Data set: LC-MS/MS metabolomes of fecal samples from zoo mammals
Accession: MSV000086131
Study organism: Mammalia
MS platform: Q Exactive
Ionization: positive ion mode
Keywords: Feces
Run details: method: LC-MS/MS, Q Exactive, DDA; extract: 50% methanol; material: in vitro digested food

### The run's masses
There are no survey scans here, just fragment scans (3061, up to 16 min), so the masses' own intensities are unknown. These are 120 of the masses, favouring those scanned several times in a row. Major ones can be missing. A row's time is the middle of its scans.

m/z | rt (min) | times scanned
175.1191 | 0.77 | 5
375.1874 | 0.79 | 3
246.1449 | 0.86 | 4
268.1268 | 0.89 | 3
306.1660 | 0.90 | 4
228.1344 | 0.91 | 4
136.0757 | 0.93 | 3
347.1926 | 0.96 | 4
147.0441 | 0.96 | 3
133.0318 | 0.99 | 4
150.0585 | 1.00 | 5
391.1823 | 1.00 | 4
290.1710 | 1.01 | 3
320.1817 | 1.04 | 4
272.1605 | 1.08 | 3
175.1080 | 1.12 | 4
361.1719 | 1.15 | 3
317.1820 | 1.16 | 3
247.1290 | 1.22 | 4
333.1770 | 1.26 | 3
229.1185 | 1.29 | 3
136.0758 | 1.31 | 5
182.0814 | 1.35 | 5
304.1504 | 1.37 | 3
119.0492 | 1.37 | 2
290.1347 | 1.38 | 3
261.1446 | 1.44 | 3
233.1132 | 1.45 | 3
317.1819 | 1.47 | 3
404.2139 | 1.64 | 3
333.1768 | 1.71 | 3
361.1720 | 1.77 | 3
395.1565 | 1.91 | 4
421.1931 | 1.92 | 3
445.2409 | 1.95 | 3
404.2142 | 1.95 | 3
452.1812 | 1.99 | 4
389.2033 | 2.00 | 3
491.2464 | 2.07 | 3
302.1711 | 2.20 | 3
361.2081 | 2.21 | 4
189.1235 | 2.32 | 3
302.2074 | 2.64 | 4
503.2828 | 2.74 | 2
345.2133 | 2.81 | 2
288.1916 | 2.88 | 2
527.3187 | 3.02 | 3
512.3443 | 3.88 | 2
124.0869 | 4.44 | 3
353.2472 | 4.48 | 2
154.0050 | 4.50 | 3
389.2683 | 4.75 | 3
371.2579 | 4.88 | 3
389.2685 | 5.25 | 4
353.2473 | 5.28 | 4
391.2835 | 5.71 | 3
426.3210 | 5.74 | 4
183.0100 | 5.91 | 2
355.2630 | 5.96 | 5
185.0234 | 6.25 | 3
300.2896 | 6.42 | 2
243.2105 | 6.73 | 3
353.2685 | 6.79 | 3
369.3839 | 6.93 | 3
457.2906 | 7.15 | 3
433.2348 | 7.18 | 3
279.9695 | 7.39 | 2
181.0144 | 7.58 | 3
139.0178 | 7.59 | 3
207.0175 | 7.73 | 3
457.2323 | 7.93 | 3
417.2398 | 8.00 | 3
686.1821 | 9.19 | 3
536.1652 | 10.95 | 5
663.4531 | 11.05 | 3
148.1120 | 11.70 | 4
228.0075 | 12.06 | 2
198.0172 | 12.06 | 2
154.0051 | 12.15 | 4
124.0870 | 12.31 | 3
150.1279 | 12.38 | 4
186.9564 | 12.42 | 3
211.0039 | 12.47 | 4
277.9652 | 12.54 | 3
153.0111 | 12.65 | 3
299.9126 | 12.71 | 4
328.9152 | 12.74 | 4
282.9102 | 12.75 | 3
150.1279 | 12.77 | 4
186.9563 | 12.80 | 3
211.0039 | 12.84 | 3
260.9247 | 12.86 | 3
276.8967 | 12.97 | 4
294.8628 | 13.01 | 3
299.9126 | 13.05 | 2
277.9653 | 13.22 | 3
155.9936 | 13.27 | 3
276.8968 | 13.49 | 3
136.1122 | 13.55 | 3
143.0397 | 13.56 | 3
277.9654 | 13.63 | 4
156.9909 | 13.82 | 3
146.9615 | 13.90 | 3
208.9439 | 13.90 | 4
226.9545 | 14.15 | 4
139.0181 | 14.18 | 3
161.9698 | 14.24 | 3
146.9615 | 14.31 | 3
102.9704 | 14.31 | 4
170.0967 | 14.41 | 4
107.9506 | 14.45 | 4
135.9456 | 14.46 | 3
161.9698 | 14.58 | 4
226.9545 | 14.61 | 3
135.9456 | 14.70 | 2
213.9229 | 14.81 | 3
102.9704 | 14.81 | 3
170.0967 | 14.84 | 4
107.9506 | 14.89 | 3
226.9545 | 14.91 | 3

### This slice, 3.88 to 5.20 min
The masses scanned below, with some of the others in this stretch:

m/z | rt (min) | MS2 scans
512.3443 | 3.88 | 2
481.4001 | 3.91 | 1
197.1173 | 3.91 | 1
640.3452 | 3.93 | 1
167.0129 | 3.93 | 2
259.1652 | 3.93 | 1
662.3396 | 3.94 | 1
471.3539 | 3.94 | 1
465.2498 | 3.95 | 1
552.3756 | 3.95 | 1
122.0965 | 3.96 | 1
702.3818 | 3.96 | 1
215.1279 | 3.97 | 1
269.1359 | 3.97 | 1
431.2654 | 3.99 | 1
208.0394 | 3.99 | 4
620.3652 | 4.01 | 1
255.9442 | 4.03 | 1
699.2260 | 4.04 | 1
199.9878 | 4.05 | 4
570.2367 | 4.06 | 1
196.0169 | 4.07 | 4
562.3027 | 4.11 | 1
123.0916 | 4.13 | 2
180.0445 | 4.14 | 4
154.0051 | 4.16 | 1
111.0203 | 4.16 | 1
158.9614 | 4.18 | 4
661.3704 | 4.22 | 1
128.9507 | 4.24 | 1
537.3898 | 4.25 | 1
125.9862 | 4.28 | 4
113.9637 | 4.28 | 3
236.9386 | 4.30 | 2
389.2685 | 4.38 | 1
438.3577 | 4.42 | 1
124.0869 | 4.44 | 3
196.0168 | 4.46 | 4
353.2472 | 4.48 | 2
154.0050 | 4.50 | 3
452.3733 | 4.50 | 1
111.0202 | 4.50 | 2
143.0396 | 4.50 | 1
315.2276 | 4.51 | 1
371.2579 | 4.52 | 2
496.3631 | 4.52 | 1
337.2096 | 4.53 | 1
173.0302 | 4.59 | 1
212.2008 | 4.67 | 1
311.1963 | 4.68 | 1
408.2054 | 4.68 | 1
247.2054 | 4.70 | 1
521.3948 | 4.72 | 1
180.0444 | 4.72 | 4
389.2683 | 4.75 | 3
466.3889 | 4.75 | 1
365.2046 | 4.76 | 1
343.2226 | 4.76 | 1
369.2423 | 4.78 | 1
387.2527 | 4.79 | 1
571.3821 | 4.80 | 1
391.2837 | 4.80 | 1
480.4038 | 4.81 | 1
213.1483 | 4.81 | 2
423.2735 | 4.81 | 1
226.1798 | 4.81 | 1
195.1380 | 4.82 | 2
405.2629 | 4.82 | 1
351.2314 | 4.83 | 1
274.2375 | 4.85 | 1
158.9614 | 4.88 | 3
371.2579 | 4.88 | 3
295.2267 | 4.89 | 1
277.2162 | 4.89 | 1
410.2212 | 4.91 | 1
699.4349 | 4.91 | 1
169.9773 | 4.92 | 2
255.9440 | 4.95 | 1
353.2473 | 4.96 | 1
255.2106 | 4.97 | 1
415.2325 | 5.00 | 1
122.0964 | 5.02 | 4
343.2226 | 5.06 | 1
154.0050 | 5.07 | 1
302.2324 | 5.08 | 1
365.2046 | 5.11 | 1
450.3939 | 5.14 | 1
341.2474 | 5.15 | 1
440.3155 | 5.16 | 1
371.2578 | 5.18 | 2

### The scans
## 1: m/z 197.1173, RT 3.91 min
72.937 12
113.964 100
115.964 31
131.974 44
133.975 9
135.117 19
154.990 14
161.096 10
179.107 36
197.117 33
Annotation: Composition C11H17O3+; not identified further. Much of the strong signal is not assigned to this ion.

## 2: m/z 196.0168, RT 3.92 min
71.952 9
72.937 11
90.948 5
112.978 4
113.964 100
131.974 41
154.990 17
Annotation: Likely inorganic or metal-containing ion.

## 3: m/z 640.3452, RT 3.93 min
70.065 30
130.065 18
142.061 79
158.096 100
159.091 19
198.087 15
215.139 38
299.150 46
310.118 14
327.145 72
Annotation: Tentative composition C29H55NO12P+. This spectrum alone may not be enough to confirm it.
Peak formulas, by exact mass: m/z 299.150 C15H23O6+; m/z 158.096 C11H12N+; m/z 130.065 C9H8N+; m/z 70.065 C4H8N+
Chance of each structure for C29H54NO12P [M+H]+: 0.15 CCCCCC=CCC=CCCCCCCCC(=O)OCC(O)COP(=O)(O)OCCNCC1(O)OCC(O)C(O)C1O; 0.13 CCCCCC=CCC=CCCCCCCCC(=O)OC(CO)COP(=O)(O)OCCNCC1(O)OCC(O)C(O)C1O; 0.04 Hexosyl LPE 18:2, CCCCCC=CCC=CCCCCCCCC(=O)OC(CO)COP(=O)(O)OCCNC1OC(CO)C(O)C(O)C1O; 0.68 something else

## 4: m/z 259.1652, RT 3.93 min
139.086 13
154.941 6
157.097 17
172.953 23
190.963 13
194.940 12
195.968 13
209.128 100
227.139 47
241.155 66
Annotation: C12H23N2O4+; most likely C12H22N2O4 as [M+H]+. No structure assigned.
Peak formulas, by exact mass: m/z 241.155 C12H21N2O3+ (loss of H2O); m/z 227.139 C11H19N2O3+ (loss of CH4O); m/z 209.128 C11H17N2O2+; m/z 157.097 C7H13N2O2+ (loss of C5H10O2); m/z 139.086 C7H11N2O+ (loss of C5H12O3)

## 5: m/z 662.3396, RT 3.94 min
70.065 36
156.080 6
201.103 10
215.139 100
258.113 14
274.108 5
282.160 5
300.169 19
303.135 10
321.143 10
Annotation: C32H48N5O10+; most likely C32H47N5O10 as [M+H]+. No structure assigned.
Peak formulas, by exact mass: m/z 321.143 C14H19N5O4+•; m/z 282.160 C17H20N3O+; m/z 258.113 C15H16NO3+; m/z 215.139 C10H19N2O3+; m/z 201.103 C12H13N2O+; m/z 156.080 C11H10N+; m/z 70.065 C4H8N+

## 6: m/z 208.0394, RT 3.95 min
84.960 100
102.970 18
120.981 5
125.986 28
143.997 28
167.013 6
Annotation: Probably not a sample metabolite as such: calcium adduct ion, CaC7H10N3O2+.

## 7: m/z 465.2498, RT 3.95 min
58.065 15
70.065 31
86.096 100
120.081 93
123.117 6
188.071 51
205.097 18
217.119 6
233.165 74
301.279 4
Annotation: C26H33N4O4+; most likely C26H32N4O4 as [M+H]+. No structure assigned.
Peak formulas, by exact mass: m/z 233.165 C14H21N2O+; m/z 205.097 C11H13N2O2+; m/z 188.071 C11H10NO2+; m/z 123.117 C9H15+; m/z 120.081 C8H10N+; m/z 86.096 C5H12N+; m/z 70.065 C4H8N+; m/z 58.065 C3H8N+

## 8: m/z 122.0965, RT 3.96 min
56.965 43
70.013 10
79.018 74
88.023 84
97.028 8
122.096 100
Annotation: Tentative composition C8H12N+. Possibly formed in the source. Much of the strong signal is not assigned to this ion.

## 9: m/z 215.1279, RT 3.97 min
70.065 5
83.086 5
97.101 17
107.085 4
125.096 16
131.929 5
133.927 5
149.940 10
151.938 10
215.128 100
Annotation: Losses from the precursor: C5H8O4 to 83.086. Fragments with one fitting formula: 125.096 C8H13O+, 107.085 C8H11+, 97.101 C7H13+, 83.086 C6H11+, 70.065 C4H8N+.

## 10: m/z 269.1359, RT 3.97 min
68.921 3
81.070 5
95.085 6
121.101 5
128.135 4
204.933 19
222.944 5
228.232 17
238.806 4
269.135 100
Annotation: Fragments with one fitting formula: 95.085 C7H11+, 81.070 C6H9+.

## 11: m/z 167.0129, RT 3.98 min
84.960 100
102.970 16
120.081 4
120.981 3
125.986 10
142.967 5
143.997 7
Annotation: Likely inorganic or metal-containing ion.

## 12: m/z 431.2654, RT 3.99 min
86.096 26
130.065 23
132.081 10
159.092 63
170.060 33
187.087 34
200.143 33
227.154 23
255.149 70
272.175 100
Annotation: Tentatively CCC(C)C(NC(=O)C(N)Cc1c[nH]c2ccccc12)C(=O)NC(CC(C)C)C(=O)O or a related isomer (C23H34N4O4, [M+H]+).
Peak formulas, by exact mass: m/z 272.175 C16H22N3O+ (loss of C7H13NO3); m/z 255.149 C16H19N2O+ (loss of C7H16N2O3); m/z 227.154 C15H19N2+; m/z 200.143 C14H18N+; m/z 187.087 C11H11N2O+; m/z 170.060 C11H8NO+; m/z 159.092 C10H11N2+; m/z 132.081 C9H10N+; m/z 130.065 C9H8N+; m/z 86.096 C5H12N+
Chance of each structure for C23H34N4O4 [M+H]+: 0.13 CCC(C)C(NC(=O)C(N)Cc1c[nH]c2ccccc12)C(=O)NC(CC(C)C)C(=O)O; 0.11 CCC(C)C(NC(=O)C(CC(C)C)NC(=O)C(N)Cc1c[nH]c2ccccc12)C(=O)O; 0.09 CCC(C)C(NC(=O)C(NC(=O)C(N)Cc1c[nH]c2ccccc12)C(C)CC)C(=O)O; 0.09 CC(C)CC(NC(=O)C(CC(C)C)NC(=O)C(N)Cc1c[nH]c2ccccc12)C(=O)O; 0.58 something else

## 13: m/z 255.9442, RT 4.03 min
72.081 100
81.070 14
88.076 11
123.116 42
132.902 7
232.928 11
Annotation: Unassigned.

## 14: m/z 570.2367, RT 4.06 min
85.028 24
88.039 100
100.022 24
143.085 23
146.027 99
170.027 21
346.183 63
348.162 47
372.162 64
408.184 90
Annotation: Formula candidates: C27H40NO10S+ 0.76. Under C27H40NO10S+: assigned product ions: 408.184 C21H30NO5S+, 372.162 C21H26NO3S+, 348.162 C19H26NO3S+, 346.183 C20H28NO2S+, 170.027 C7H8NO2S+, 143.085 C11H11+, 85.028 C4H5O2+. Losses from the precursor: C6H10O5 to 408.184.

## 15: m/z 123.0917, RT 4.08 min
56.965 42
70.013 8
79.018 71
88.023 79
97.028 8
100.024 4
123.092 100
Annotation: Tentative composition C7H11N2+. This spectrum alone may not be enough to confirm it. Much of the strong signal is not assigned to this ion.

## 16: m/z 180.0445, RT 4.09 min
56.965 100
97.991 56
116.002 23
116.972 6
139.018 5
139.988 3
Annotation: Probably not a sample metabolite as such: calcium adduct ion, CaC6H10N3O+.

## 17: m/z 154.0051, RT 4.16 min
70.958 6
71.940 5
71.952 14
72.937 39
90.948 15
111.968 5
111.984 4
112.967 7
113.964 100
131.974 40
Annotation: Likely inorganic or metal-containing ion.

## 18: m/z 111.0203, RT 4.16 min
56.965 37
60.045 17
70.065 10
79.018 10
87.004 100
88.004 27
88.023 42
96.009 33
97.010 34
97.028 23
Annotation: No confident match or formula.

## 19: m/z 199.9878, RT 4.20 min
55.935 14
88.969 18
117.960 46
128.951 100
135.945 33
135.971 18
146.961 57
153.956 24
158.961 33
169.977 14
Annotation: Likely inorganic or metal-containing ion.

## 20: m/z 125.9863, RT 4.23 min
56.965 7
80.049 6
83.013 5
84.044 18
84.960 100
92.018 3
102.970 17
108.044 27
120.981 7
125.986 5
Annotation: Probably not a sample metabolite as such: calcium adduct ion, CaC3H4NO2+.

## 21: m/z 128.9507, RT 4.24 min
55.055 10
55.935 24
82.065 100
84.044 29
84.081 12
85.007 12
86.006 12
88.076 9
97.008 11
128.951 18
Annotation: Unknown.

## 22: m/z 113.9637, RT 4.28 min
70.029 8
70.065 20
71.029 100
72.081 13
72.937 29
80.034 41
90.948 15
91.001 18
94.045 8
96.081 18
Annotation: No confident match or formula.

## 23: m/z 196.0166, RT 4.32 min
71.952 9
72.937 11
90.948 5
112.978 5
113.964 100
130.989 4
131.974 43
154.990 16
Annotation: Likely inorganic or metal-containing ion.

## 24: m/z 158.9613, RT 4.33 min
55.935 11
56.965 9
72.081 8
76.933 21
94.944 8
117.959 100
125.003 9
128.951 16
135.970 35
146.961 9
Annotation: Likely salt cluster ion.

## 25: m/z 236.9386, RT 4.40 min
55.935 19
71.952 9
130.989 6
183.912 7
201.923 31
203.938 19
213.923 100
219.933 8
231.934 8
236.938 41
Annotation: Likely inorganic or metal-containing ion.

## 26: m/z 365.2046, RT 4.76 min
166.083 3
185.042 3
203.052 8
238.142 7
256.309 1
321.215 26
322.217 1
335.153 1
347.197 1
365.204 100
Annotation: Tentative composition C17H30N2NaO5+.
Peak formulas, by exact mass: m/z 365.204 C17H30N2NaO5+ precursor; m/z 321.215 C16H30N2NaO3+ (loss of CO2); m/z 238.142 C11H21NNaO3+ (loss of C6H9NO2); m/z 185.042 C6H10NaO5+ (loss of C11H20N2); m/z 166.083 C7H13NNaO2+ (loss of C10H17NO3)

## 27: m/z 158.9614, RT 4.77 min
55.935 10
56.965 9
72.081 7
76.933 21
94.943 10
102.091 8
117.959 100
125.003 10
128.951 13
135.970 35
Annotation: Likely salt cluster ion.

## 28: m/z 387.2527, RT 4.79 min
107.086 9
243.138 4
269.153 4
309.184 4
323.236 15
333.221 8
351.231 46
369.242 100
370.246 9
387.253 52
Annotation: Tentatively Bufalin, CC12CCC(O)CC1CCC1C2CCC2(C)C(c3ccc(=O)oc3)CCC12O or a related isomer (C24H34O4, [M+H]+).
Peak formulas, by exact mass: m/z 387.253 C24H35O4+ precursor; m/z 369.242 C24H33O3+ (loss of H2O); m/z 351.231 C24H31O2+ (loss of 2 H2O); m/z 333.221 C24H29O+ (loss of 3 H2O); m/z 323.236 C23H31O+ (loss of CH2O2 + H2O); m/z 309.184 C21H25O2+; m/z 269.153 C18H21O2+ (loss of C6H14O2); m/z 243.138 C16H19O2+ (loss of C8H16O2); m/z 107.086 C8H11+
Chance of each structure: 0.36 Bufalin, CC12CCC(O)CC1CCC1C2CCC2(C)C(c3ccc(=O)oc3)CCC12O as [M+H]+; 0.14 12alpha-hydroxy-3-oxochola-4,6-dien-24-oate, CC(CCC(=O)O)C1CCC2C3C=CC4=CC(=O)CCC4(C)C3CC(O)C12C as [M+H]+; 0.10 3alpha,12alpha-Dihydroxy-6-oxo-5beta-chol-7-en-24-oic Acid, CC(CCC(=O)O)C1CCC2C3=CC(=O)C4CC(O)CCC4(C)C3CC(O)C21C as [M+H-H2O]+; 0.40 something else

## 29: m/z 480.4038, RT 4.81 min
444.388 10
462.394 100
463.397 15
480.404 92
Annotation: Tentative composition C29H54NO4+.
Peak formulas, by exact mass: m/z 480.404 C29H54NO4+ precursor; m/z 462.394 C29H52NO3+ (loss of H2O)

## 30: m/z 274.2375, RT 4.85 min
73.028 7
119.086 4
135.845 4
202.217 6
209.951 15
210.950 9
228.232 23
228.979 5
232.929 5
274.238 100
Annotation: Tentative composition C15H32NO3+. This scan alone may not settle the call.

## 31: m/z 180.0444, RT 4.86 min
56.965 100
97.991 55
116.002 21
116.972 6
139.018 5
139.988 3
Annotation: Probably not a sample metabolite as such: calcium adduct ion, CaC6H10N3O+.

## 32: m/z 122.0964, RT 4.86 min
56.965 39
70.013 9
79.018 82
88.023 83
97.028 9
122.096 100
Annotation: Tentative composition C8H12N+. Possibly formed in the source. Much of the strong signal is not assigned to this ion.

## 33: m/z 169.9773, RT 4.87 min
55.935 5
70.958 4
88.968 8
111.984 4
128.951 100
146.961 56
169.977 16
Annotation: Likely inorganic or metal-containing ion.

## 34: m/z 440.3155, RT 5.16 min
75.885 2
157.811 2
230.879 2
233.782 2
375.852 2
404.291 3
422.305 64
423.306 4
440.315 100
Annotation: C28H42NO3+; most likely C28H41NO3 as [M+H]+. No structure assigned. This scan alone may not settle the call.
Peak formulas, by exact mass: m/z 440.315 C28H42NO3+ precursor; m/z 422.305 C28H40NO2+ (loss of H2O)

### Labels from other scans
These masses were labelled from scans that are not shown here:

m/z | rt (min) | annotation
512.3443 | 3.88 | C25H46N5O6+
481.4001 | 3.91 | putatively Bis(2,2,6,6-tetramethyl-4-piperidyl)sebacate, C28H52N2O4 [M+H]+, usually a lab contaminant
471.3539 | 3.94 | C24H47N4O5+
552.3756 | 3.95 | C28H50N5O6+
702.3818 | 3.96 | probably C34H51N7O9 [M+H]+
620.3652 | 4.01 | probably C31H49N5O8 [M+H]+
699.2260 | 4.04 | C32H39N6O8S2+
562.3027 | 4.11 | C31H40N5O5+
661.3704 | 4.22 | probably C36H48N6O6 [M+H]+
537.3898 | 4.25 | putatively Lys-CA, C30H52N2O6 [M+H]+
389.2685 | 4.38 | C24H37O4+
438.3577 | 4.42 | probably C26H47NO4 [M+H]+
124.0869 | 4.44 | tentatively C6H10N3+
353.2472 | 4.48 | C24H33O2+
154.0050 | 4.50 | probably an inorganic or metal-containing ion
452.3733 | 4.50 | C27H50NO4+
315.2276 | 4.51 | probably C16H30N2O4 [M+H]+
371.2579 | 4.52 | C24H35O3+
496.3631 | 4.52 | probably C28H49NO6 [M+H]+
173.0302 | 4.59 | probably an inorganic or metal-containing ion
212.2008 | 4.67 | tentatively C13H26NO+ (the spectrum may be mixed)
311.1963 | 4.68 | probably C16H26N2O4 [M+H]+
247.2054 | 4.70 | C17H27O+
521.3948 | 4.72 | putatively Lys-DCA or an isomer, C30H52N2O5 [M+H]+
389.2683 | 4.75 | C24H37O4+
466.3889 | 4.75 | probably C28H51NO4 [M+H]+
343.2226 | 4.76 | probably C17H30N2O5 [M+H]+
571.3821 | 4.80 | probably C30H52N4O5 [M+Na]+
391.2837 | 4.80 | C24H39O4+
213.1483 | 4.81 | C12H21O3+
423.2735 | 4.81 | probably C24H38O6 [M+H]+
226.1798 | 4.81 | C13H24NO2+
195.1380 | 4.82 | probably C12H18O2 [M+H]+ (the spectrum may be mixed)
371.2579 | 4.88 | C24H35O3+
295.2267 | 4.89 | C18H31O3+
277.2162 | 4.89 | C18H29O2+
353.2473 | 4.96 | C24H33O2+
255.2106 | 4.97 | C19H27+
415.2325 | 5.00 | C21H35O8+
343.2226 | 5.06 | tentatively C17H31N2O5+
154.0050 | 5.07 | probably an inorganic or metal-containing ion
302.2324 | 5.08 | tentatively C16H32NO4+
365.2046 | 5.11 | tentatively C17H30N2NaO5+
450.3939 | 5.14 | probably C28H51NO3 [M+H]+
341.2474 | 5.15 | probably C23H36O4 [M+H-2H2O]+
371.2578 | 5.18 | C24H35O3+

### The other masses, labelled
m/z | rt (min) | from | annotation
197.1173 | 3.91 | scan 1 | probably C11H17O3+ (the spectrum may be mixed)
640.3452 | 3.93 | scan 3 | tentatively C29H55NO12P+
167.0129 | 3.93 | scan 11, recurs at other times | probably an inorganic or metal-containing ion (perhaps background, or a peak's tail)
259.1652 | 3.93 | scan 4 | probably C12H22N2O4 [M+H]+
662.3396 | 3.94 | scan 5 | probably C32H47N5O10 [M+H]+
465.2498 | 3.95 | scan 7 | probably C26H32N4O4 [M+H]+
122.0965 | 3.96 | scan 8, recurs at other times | tentatively C8H12N+ (the spectrum may be mixed) (perhaps background, or a peak's tail)
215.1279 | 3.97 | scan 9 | unknown
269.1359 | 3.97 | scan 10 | unknown
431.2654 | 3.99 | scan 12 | tentatively CCC(C)C(NC(=O)C(N)Cc1c[nH]c2ccccc12)C(=O)NC(CC(C)C)C(=O)O or an isomer, C23H34N4O4 [M+H]+
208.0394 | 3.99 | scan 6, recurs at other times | probably a calcium adduct ion (perhaps background, or a peak's tail)
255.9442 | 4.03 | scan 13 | unknown
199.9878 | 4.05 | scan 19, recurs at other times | probably an inorganic or metal-containing ion (perhaps background, or a peak's tail)
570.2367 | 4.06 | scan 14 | unknown
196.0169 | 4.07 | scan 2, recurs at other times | probably an inorganic or metal-containing ion (perhaps background, or a peak's tail)
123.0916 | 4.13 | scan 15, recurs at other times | tentatively C7H11N2+ (the spectrum may be mixed) (perhaps background, or a peak's tail)
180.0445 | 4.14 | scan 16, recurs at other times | probably a calcium adduct ion (perhaps background, or a peak's tail)
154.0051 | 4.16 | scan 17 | probably an inorganic or metal-containing ion
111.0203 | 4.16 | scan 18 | unknown
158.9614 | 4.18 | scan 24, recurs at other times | probably a salt cluster ion (perhaps background, or a peak's tail)
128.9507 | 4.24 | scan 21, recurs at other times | unknown (perhaps background, or a peak's tail)
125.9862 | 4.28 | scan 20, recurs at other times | probably a calcium adduct ion (perhaps background, or a peak's tail)
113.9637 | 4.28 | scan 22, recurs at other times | unknown (perhaps background, or a peak's tail)
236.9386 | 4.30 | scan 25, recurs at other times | probably an inorganic or metal-containing ion (perhaps background, or a peak's tail)
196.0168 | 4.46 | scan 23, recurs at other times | probably an inorganic or metal-containing ion (perhaps background, or a peak's tail)
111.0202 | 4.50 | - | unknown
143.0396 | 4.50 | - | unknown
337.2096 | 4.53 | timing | probably [M+Na]+ of the molecule that gives 315.2276 (C16H30N2O4)
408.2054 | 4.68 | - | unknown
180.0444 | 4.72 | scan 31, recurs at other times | probably a calcium adduct ion (perhaps background, or a peak's tail)
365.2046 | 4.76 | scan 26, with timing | probably [M+Na]+ of the molecule that gives 343.2226 (C17H30N2O5)
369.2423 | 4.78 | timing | probably [M+H-H2O]+ of the molecule that gives 387.2527 (tentatively Bufalin or an isomer)
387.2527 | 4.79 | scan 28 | tentatively Bufalin or an isomer, C24H34O4 [M+H]+
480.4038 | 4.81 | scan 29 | tentatively C29H54NO4+
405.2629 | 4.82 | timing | probably [M+H-H2O]+ of the molecule that gives 423.2735 (C24H38O6)
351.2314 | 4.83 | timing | probably [M+H-2H2O]+ of the molecule that gives 387.2527 (tentatively Bufalin or an isomer)
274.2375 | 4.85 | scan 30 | tentatively C15H32NO3+
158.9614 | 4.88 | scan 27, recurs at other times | probably a salt cluster ion (perhaps background, or a peak's tail)
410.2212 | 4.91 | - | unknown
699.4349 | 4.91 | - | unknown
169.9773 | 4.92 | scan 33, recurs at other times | probably an inorganic or metal-containing ion (perhaps background, or a peak's tail)
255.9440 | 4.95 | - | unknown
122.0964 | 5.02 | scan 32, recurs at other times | tentatively C8H12N+ (the spectrum may be mixed) (perhaps background, or a peak's tail)
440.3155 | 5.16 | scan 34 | probably C28H41NO3 [M+H]+

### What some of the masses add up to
- At 4.51 min, 2 masses probably come from one molecule, C16H30N2O4: 315.2276 [M+H]+ and 337.2096 [M+Na]+.
- At 4.76 min, 2 masses probably come from one molecule, C17H30N2O5: 343.2226 [M+H]+ and 365.2046 [M+Na]+.
- At 4.79 min, 3 masses probably come from one molecule, tentatively Bufalin or an isomer (C24H34O4): 387.2527 [M+H]+, 369.2423 [M+H-H2O]+ and 351.2314 [M+H-2H2O]+.
- At 4.81 min, 2 masses probably come from one molecule, C24H38O6: 423.2735 [M+H]+ and 405.2629 [M+H-H2O]+.